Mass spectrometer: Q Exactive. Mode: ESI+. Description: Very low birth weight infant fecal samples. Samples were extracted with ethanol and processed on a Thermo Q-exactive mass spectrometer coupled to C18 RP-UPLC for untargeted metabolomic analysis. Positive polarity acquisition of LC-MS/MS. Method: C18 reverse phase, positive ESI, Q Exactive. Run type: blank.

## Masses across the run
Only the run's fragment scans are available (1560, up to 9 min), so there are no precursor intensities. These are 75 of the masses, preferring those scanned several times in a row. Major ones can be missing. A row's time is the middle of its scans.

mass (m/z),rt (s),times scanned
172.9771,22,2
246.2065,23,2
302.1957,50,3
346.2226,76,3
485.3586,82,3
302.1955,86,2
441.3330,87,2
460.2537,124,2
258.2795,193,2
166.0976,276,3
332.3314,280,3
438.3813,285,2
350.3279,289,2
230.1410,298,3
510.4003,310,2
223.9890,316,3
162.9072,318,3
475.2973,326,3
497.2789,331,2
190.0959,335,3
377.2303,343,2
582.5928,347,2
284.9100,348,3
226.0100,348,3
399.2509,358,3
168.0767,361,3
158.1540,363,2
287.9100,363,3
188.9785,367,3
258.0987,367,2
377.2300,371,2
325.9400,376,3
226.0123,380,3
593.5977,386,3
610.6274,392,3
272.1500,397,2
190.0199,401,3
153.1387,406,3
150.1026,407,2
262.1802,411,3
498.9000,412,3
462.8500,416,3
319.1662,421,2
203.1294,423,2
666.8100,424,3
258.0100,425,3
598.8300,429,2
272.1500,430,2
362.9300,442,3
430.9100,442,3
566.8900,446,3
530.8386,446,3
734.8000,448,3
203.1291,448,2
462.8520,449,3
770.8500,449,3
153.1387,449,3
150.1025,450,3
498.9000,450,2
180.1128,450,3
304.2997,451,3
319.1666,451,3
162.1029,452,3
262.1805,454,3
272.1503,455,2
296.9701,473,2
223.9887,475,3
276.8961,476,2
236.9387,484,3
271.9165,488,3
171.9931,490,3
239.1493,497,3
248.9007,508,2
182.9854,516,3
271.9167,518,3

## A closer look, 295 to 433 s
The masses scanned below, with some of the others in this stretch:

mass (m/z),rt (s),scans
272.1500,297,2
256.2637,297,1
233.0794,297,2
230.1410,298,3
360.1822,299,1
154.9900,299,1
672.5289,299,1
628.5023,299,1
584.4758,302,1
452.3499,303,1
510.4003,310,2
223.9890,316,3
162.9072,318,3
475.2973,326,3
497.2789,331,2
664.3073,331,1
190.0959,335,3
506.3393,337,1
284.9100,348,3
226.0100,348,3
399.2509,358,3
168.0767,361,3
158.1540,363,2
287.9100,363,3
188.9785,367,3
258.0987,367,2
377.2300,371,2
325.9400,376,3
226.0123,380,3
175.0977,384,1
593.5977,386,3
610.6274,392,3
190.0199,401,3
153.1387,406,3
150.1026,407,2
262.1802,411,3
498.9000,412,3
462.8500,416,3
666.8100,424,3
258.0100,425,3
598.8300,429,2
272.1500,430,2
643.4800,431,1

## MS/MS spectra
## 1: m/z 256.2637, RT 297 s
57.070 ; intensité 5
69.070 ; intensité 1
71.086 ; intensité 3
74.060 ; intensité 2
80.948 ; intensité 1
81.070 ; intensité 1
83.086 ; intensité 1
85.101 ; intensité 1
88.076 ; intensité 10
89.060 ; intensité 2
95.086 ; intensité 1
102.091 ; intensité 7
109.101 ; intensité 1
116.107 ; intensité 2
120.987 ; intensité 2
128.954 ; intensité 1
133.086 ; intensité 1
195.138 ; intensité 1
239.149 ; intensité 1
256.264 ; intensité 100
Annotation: Likely Palmitamide, CCCCCCCCCCCCCCCC(N)=O or a close isomer (C16H33NO, [M+H]+). Estimated probability 0.85. Likely class: Fatty Acyls.
Peak assignments:
57.070 C4H9+
69.070 C5H9+
71.086 C5H11+
74.060 C3H8NO+
81.070 C6H9+
83.086 C6H11+
85.101 C6H13+
88.076 C4H10NO+
95.086 C7H11+
102.091 C5H12NO+
109.101 C8H13+
116.107 C6H14NO+
256.264 C16H34NO+ precursor

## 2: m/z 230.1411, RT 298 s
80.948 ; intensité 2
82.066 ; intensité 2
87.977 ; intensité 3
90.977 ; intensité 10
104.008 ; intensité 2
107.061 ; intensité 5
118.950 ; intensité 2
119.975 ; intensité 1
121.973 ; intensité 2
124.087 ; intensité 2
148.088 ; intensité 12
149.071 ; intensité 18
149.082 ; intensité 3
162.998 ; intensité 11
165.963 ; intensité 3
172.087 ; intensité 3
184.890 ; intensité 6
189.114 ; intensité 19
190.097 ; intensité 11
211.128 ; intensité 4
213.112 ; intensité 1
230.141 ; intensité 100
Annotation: Ion formula probably C12H16N5+.

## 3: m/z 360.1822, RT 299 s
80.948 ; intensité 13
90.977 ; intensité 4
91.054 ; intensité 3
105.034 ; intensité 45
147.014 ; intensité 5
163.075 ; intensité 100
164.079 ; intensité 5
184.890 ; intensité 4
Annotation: Tentatively Di(propylene glycol) dibenzoate, CC(COCC(C)OC(=O)c1ccccc1)OC(=O)c1ccccc1 (C20H22O5, [M+NH4]+). Estimated probability 0.61. Likely class: Benzene and substituted derivatives.
Peak assignments:
105.034 C7H5O+
163.075 C10H11O2+
Candidates for C20H22O5 [M+NH4]+, with the chance of each:
0.61 Di(propylene glycol) dibenzoate, CC(COCC(C)OC(=O)c1ccccc1)OC(=O)c1ccccc1
0.14 2-(2-benzoyloxypropoxy)propyl benzoate, CC(COC(=O)c1ccccc1)OCC(C)OC(=O)c1ccccc1
0.06 2-(1-benzoyloxypropan-2-yloxy)propyl benzoate, CC(COC(=O)c1ccccc1)OC(C)COC(=O)c1ccccc1
0.04 3-(3-benzoyloxypropoxy)propyl benzoate, O=C(OCCCOCCCOC(=O)c1ccccc1)c1ccccc1
0.15 none of these

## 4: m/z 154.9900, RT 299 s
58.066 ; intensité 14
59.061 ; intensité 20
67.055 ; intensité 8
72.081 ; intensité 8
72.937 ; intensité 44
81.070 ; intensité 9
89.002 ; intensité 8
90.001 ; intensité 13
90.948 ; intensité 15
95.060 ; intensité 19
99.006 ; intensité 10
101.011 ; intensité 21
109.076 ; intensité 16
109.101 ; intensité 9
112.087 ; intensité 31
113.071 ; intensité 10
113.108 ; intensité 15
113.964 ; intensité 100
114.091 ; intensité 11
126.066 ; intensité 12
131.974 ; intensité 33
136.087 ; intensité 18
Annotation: Reads as iron adduct ion (FeC4H7N2O+). Estimated probability 0.94.

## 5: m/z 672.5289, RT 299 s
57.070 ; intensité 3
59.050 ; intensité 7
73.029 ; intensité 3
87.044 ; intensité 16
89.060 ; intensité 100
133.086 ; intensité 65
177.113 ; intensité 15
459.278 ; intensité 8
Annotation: Likely formula C34H70O11 ([M+NH4]+, ion C34H74NO11+). Estimated probability 0.91. Likely class: Organooxygen compounds.
Peak assignments:
59.050 C3H7O+
87.044 C4H7O2+
89.060 C4H9O2+
133.086 C6H13O3+
177.113 C8H17O4+
459.278 C20H43O11+
Candidates for C34H70O11 [M+NH4]+, with the chance of each:
0.28 CCCCCCCCCCCCCCOCCOCCOCCOCCOCCOCCOCCOCCOCCOCCO
0.05 CCCCCCCCCCCCC(C)OCCOCCOCCOCCOCCOCCOCCOCCOCCOCCO (in silico)
0.67 none of these

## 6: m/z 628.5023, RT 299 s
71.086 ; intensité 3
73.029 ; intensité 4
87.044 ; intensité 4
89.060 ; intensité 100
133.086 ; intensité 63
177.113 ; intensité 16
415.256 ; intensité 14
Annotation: [M+NH4]+ of C32H66O10; a weak lead is CCCCCCCCCCCCCCOCCOCCOCCOCCOCCOCCOCCOCCOCCO or something close to it. Estimated probability 0.65. Likely class: Organooxygen compounds.
Peak assignments:
89.060 C4H9O2+
133.086 C6H13O3+
177.113 C8H17O4+
415.256 C18H39O10+

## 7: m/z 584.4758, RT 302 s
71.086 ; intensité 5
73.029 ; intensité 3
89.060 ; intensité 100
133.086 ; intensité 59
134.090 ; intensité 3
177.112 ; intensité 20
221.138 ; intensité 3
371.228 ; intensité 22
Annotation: [M+NH4]+ of C30H62O9; a weak lead is CCCCCCCCCCCCCCOCCOCCOCCOCCOCCOCCOCCOCCO or something close to it. Estimated probability 0.62. Likely class: Organooxygen compounds.
Peak assignments:
71.086 C5H11+
89.060 C4H9O2+
133.086 C6H13O3+
177.112 C8H17O4+
371.228 C16H35O9+

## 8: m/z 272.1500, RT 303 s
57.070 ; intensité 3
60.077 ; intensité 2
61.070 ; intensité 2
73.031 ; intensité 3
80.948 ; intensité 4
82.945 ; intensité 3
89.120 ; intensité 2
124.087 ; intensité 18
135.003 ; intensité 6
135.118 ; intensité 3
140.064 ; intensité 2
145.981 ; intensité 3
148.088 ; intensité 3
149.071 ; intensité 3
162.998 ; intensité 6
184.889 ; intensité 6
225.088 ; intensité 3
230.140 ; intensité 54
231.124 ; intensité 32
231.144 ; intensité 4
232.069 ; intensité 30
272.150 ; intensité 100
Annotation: Ion formula probably C14H18N5O+. Another ion of the same compound would help confirm this. Estimated probability 0.70.
Peak assignments:
57.070 C4H9+
124.087 C6H10N3+
148.088 C8H10N3+
149.071 C8H9N2O+
230.140 C12H16N5+ (C2H2O lost)
231.124 C12H15N4O+ (C2H3N lost)
272.150 C14H18N5O+ precursor

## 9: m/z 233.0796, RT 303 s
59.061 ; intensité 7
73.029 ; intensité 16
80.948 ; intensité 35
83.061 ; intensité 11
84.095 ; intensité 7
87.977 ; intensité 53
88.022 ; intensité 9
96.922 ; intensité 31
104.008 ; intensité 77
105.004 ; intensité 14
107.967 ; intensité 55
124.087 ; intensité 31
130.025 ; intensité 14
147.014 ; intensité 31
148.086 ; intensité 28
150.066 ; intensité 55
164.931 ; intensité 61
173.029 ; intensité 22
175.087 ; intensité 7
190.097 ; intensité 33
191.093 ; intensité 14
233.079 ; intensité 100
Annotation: Ion formula probably C11H14NaO4+. Another ion of the same compound would help confirm this.

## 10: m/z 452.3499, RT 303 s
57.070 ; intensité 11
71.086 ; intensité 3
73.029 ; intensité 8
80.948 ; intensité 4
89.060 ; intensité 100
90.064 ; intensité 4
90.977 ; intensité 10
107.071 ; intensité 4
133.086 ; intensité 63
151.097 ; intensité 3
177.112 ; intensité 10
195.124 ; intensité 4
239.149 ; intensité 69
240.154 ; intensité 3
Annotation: By mass alone: 89.060 C4H9O2+, 73.029 C3H5O2+, 57.070 C4H9+. Often a marker: 89.060 (polyethylene glycol unit); isomers are possible. No confident formula. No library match.

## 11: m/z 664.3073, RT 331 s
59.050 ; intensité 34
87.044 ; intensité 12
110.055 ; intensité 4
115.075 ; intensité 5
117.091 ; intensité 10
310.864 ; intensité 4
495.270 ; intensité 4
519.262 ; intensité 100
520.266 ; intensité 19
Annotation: By mass alone: 87.044 C4H7O2+, 59.050 C3H7O+. No confident formula. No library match.

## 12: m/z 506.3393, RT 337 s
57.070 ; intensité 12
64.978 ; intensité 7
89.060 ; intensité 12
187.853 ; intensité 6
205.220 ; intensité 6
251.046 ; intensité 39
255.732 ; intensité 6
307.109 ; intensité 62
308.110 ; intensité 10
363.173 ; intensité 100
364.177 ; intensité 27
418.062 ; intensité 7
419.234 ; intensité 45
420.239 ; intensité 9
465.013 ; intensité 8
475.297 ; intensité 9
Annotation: By mass alone: 89.060 C4H9O2+, 57.070 C4H9+. No confident formula. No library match.

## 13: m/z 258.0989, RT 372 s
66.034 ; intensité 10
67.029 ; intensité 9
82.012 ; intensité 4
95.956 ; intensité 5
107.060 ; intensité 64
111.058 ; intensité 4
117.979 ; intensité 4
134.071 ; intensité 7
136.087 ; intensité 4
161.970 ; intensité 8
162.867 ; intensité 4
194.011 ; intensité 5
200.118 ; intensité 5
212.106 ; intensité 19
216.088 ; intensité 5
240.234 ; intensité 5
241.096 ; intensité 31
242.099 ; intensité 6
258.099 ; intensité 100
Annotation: Likely formula C12H11N5O2 ([M+H]+, ion C12H12N5O2+). Estimated probability 0.95. Likely class: Benzene and substituted derivatives.
Peak assignments:
66.034 C4H4N+
67.029 C3H3N2+
107.060 C6H7N2+
134.071 C7H8N3+
216.088 C10H10N5O+ (C2H2O lost)
241.096 C12H11N5O+•
258.099 C12H12N5O2+ precursor
Candidates for C12H11N5O2 [M+H]+, with the chance of each:
0.30 (4,6-dimethylpyrimidin-2-yl)-(4-nitrophenyl)diazene, Cc1cc(C)nc(N=Nc2ccc([N+](=O)[O-])cc2)n1
0.07 4-[(4-nitrophenyl)diazenyl]benzene-1,3-diamine, Nc1ccc(N=Nc2ccc([N+](=O)[O-])cc2)c(N)c1
0.03 Cc1cc(C)nc(N=Nc2ccccc2[N+](=O)[O-])n1 (in silico)
0.60 none of these

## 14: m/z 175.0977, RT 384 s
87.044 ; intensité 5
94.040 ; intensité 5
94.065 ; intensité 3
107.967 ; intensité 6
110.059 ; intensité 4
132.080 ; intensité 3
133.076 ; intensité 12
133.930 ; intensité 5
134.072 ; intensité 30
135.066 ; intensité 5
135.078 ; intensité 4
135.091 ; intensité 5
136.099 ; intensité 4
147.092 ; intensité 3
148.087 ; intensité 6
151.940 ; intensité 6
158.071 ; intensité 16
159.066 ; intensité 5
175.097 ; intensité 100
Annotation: Ion formula probably C9H11N4+. Estimated probability 0.58.
Peak assignments:
94.040 C4H4N3+ (C5H7N lost)
94.065 C6H8N+ (C3H3N3 lost)
110.059 C4H6N4+•
133.076 C8H9N2+ (CH2N2 lost)
134.072 C7H8N3+ (C2H3N lost)
135.066 C6H7N4+ (C3H4 lost)
135.091 C8H11N2+ (CN2 lost)
148.087 C8H10N3+ (HCN lost)
158.071 C9H8N3+ (NH3 lost)
159.066 C8H7N4+ (CH4 lost)
175.097 C9H11N4+ precursor

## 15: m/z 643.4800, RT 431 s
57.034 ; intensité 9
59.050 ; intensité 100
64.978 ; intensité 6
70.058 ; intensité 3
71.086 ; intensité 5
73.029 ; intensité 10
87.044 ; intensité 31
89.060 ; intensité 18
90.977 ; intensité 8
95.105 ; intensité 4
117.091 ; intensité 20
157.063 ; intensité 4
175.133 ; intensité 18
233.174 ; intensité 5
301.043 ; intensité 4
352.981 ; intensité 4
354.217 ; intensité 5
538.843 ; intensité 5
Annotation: By mass alone: 89.060 C4H9O2+, 87.044 C4H7O2+, 73.029 C3H5O2+, 71.086 C5H11+, 59.050 C3H7O+, 57.034 C3H5O+. Often a marker: 89.060 (polyethylene glycol unit); isomers are possible. No confident formula. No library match.

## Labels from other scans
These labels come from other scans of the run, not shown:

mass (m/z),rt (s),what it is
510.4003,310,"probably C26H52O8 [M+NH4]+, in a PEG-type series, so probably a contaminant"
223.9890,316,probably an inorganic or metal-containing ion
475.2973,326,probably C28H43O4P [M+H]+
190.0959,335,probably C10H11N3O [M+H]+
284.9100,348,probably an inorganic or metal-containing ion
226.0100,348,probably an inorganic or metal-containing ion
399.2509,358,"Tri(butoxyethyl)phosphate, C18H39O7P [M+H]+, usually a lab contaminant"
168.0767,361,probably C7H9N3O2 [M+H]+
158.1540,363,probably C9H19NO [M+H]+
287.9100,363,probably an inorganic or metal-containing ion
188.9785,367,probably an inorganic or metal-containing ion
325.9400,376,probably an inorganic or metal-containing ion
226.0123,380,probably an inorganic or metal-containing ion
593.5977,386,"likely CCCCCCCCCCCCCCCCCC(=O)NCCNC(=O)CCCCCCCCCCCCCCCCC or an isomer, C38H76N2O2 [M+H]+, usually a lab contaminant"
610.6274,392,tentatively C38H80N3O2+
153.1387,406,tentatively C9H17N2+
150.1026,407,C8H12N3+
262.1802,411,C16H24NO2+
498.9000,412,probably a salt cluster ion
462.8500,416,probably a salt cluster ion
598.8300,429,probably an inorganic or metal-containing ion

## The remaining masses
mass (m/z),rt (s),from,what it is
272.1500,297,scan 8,tentatively C14H18N5O+
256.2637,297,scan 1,"likely Palmitamide or an isomer, C16H33NO [M+H]+, usually a lab contaminant"
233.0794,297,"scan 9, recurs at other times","tentatively C11H14NaO4+ (perhaps background, or a peak's tail)"
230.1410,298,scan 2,tentatively C12H16N5+
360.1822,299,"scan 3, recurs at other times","tentatively Di(propylene glycol) dibenzoate, C20H22O5 [M+NH4]+, usually a lab contaminant (perhaps background, or a peak's tail)"
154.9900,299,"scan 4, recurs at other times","probably an iron adduct ion (perhaps background, or a peak's tail)"
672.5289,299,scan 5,"probably C34H70O11 [M+NH4]+, in a PEG-type series, so probably a contaminant"
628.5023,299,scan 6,"tentatively CCCCCCCCCCCCCCOCCOCCOCCOCCOCCOCCOCCOCCOCCO or an isomer, C32H66O10 [M+NH4]+, usually a lab contaminant"
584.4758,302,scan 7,"tentatively CCCCCCCCCCCCCCOCCOCCOCCOCCOCCOCCOCCOCCO or an isomer, C30H62O9 [M+NH4]+, usually a lab contaminant"
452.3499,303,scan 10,unknown
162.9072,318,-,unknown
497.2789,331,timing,probably [M+Na]+ of the molecule that gives 475.2973 (C28H43O4P)
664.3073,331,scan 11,unknown
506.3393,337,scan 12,unknown
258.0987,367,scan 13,probably C12H11N5O2 [M+H]+
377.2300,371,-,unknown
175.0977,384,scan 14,tentatively C9H11N4+
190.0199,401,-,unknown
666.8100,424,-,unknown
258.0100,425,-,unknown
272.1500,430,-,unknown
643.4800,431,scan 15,unknown

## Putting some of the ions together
- At 326 s, 2 masses probably come from one molecule, C28H43O4P: 475.2973 [M+H]+ and 497.2789 [M+Na]+.